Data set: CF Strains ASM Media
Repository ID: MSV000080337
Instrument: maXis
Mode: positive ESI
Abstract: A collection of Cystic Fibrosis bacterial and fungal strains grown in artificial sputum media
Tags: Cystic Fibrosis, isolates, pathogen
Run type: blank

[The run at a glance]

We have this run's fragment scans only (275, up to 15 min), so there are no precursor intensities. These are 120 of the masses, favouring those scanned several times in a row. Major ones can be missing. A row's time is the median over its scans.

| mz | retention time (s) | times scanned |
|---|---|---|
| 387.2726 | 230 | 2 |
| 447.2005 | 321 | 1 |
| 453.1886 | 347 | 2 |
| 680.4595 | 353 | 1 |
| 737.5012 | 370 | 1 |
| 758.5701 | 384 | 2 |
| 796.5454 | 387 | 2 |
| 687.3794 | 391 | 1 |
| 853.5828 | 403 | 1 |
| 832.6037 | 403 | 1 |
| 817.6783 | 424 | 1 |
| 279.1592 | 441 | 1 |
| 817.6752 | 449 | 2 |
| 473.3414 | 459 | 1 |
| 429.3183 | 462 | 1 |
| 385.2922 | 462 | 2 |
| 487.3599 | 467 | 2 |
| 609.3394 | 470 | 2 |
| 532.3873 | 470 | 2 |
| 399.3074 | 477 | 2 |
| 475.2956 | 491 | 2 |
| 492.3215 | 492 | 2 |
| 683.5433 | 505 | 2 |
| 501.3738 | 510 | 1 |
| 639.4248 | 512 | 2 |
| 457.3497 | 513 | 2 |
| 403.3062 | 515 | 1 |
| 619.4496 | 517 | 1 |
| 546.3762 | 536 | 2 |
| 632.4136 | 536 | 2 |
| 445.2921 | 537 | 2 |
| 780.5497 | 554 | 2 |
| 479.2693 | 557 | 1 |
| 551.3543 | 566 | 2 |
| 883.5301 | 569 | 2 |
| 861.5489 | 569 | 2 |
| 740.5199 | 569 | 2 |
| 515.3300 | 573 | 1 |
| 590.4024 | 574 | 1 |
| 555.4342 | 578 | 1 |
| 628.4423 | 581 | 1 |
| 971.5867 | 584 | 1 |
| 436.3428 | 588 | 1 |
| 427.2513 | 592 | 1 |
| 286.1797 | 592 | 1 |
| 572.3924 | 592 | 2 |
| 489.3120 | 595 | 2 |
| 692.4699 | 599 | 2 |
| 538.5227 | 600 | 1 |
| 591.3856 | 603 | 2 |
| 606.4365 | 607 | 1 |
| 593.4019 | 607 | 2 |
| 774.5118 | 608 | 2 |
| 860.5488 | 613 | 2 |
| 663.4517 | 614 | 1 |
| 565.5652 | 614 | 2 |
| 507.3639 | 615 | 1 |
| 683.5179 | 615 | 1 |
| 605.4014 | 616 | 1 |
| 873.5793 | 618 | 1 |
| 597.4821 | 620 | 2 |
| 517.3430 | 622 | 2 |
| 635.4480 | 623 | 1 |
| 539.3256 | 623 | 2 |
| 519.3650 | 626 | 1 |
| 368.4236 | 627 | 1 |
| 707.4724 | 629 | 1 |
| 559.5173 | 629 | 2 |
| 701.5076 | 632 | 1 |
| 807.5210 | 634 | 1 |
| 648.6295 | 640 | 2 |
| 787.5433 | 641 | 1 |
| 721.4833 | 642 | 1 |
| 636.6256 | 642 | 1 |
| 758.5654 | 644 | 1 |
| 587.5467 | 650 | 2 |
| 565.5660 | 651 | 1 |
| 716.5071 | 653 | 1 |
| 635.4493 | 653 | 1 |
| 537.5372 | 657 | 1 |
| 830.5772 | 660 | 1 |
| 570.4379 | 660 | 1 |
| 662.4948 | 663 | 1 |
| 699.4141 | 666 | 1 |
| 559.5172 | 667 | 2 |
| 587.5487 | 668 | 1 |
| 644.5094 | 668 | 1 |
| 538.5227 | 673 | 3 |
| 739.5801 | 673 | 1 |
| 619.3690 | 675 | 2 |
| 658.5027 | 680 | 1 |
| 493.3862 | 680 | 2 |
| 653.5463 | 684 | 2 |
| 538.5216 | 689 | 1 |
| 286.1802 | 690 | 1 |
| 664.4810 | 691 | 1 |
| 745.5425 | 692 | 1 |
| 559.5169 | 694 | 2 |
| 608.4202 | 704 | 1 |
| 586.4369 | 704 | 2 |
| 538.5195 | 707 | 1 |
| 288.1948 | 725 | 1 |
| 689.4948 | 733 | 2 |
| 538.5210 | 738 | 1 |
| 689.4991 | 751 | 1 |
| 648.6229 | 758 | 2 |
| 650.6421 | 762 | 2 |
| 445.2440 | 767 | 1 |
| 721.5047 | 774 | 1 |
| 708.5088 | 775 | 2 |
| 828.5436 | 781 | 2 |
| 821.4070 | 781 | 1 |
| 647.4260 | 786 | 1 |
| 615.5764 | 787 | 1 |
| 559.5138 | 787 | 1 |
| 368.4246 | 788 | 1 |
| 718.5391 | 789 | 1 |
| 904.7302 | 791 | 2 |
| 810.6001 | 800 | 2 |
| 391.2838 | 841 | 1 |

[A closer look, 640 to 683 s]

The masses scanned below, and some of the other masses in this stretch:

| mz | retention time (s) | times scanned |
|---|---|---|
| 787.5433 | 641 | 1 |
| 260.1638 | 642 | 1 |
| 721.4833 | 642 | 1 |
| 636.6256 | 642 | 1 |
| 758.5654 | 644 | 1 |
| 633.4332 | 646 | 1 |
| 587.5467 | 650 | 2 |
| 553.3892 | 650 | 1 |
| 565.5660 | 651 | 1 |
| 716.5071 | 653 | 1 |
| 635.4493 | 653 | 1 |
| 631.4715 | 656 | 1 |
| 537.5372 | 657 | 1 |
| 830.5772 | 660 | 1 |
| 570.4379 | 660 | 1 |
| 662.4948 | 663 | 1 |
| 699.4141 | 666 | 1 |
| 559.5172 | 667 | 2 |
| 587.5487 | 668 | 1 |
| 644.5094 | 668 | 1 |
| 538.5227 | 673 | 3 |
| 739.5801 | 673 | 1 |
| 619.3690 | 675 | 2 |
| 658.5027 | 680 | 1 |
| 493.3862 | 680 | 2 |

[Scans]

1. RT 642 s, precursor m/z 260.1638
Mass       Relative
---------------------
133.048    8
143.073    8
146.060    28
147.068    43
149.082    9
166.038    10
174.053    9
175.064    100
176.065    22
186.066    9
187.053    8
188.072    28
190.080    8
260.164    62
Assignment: Likely 2-heptyl-3-hydroxy-4(1H)-Quinolone, CCCCCCCc1nc2ccccc2c(O)c1O or a close isomer (C16H21NO2, [M+H]+). Likely class: Quinolines and derivatives.
Candidates for C16H21NO2 [M+H]+, with the chance of each:
- 2-heptyl-3-hydroxy-4(1H)-Quinolone, CCCCCCCc1nc2ccccc2c(O)c1O: 0.43
- none of these: 0.57
Assigned peaks:
- 260.164 = C16H22NO2+ precursor
- 188.072 = C11H10NO2+
- 146.060 = C9H8NO+

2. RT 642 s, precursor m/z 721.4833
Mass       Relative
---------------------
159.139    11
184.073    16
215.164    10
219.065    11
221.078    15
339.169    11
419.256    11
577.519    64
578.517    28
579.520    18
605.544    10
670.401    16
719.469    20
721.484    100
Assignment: Best ion formula, uncertain: C39H71NaO8P+. Another ion of the same compound would help confirm this.
Assigned peaks:
- 721.484 = C39H71NaO8P+ precursor
- 339.169 = C16H29NaO4P+
- 221.078 = C10H14NaO4+
- 219.065 = C12H11O4+
- 215.164 = C12H23O3+
- 159.139 = C9H19O2+

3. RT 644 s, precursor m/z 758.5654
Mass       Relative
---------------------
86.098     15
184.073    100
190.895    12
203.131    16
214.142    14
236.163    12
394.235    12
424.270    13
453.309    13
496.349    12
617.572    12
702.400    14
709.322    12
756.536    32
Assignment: Tentatively the lipid PC 34:2 (C42H80NO8P, [M+H]+).

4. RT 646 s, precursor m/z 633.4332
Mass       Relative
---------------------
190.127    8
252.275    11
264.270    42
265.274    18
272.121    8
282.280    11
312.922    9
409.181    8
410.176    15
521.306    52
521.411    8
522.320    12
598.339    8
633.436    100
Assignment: Best ion formula, uncertain: C35H62NaO8+. Another ion of the same compound would help confirm this.

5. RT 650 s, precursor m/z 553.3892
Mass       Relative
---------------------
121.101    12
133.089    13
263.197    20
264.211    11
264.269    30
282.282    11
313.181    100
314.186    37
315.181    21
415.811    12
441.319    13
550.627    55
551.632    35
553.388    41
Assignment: Best ion formula, uncertain: C30H58NaO5S+. A better scan would help confirm this.

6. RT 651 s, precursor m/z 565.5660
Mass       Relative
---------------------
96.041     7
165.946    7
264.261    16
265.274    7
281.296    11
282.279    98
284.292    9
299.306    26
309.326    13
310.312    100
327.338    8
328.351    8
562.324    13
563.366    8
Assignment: Likely N-[2-(hexadecanoylamino)ethyl]octadecanamide, CCCCCCCCCCCCCCCCCC(=O)NCCNC(=O)CCCCCCCCCCCCCCC or a close isomer (C36H72N2O2, [M+H]+). Likely class: Fatty Acyls.
Assigned peaks:
- 327.338 = C20H43N2O+
- 310.312 = C20H40NO+
- 309.326 = C20H41N2+
- 299.306 = C18H39N2O+
- 282.279 = C18H36NO+
- 281.296 = C18H37N2+

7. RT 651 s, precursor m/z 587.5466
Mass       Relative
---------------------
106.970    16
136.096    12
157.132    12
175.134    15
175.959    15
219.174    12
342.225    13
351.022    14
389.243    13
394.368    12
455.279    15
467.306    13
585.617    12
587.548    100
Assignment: Comes out with scan 6, and together they fit one molecule, C36H72N2O2, as [M+H]+ there and [M+Na]+ here. That would make the ion C36H72N2NaO2+.

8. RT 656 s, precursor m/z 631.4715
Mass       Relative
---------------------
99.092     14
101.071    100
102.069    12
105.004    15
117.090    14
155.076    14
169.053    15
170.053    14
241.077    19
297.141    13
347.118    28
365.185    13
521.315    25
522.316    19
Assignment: Low-mass fragments fit 101.071 C4H9N2O+, 99.092 C5H11N2+.

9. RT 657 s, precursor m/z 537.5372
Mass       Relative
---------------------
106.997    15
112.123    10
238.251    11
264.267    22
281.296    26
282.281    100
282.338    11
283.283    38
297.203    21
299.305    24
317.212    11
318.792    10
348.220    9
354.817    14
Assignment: Best ion formula, uncertain: C34H69N2O2+.
Candidates for C34H68N2O2 [M+H]+, with the chance of each:
- N-[2-(hexadecanoylamino)ethyl]hexadecanamide, CCCCCCCCCCCCCCCC(=O)NCCNC(=O)CCCCCCCCCCCCCCC: 0.29
- none of these: 0.71
Assigned peaks:
- 299.305 = C18H39N2O+
- 282.281 = C18H36NO+
- 281.296 = C18H37N2+
- 264.267 = C18H34N+
- 238.251 = C16H32N+

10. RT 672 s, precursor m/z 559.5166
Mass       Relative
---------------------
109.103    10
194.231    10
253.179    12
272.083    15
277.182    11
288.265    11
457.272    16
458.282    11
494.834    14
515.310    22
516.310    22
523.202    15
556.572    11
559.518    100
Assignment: Best ion formula, uncertain: C34H68N2NaO2+. Another ion of the same compound would help confirm this.

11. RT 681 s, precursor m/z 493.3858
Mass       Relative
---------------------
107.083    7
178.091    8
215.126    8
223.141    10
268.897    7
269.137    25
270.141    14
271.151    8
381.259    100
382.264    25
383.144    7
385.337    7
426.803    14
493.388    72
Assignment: Likely formula C28H54O5 ([M+Na]+, ion C28H54NaO5+). A better scan would help confirm this.
Candidates for C28H54O5 [M+Na]+, with the chance of each:
- 2-ethylhexyl 6-[6-(2-ethylhexoxy)-6-oxohexoxy]hexanoate, CCCCC(CC)COC(=O)CCCCCOCCCCCC(=O)OCC(CC)CCCC: 0.17
- none of these: 0.83
Assigned peaks:
- 493.388 = C28H54NaO5+ precursor
- 381.259 = C20H38NaO5+
- 271.151 = C12H24NaO5+
- 215.126 = C9H20NaO4+

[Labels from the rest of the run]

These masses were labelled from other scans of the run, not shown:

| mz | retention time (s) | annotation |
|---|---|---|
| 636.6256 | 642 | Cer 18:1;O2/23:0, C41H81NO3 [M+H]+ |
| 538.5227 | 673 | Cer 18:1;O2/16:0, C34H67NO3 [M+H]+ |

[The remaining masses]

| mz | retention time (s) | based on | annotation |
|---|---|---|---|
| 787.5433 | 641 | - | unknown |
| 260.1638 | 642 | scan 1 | likely 2-heptyl-3-hydroxy-4(1H)-Quinolone or an isomer, C16H21NO2 [M+H]+ |
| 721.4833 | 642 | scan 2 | tentatively C39H71NaO8P+ |
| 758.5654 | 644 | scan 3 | tentatively PC 34:2, C42H80NO8P [M+H]+ |
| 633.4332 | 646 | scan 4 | tentatively C35H62NaO8+ |
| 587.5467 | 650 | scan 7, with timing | probably [M+Na]+ of the molecule that gives 565.5660 (likely N-[2-(hexadecanoylamino)ethyl]octadecanamide or an isomer), usually a lab contaminant |
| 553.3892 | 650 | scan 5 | tentatively C30H58NaO5S+ |
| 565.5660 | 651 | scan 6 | likely N-[2-(hexadecanoylamino)ethyl]octadecanamide or an isomer, C36H72N2O2 [M+H]+, usually a lab contaminant |
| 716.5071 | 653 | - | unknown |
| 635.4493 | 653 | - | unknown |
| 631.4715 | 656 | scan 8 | unknown |
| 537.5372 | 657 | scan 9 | tentatively C34H69N2O2+ |
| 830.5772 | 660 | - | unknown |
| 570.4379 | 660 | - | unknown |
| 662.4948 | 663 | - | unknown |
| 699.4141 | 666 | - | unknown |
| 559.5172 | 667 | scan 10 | tentatively C34H68N2NaO2+ |
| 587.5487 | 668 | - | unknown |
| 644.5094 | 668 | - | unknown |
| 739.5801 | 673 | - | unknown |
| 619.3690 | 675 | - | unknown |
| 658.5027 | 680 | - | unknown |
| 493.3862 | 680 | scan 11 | probably C28H54O5 [M+Na]+ |

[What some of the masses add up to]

- At 651 s, 2 masses probably come from one molecule, likely N-[2-(hexadecanoylamino)ethyl]octadecanamide or an isomer (C36H72N2O2), usually a lab contaminant: 565.5660 [M+H]+ and 587.5467 [M+Na]+.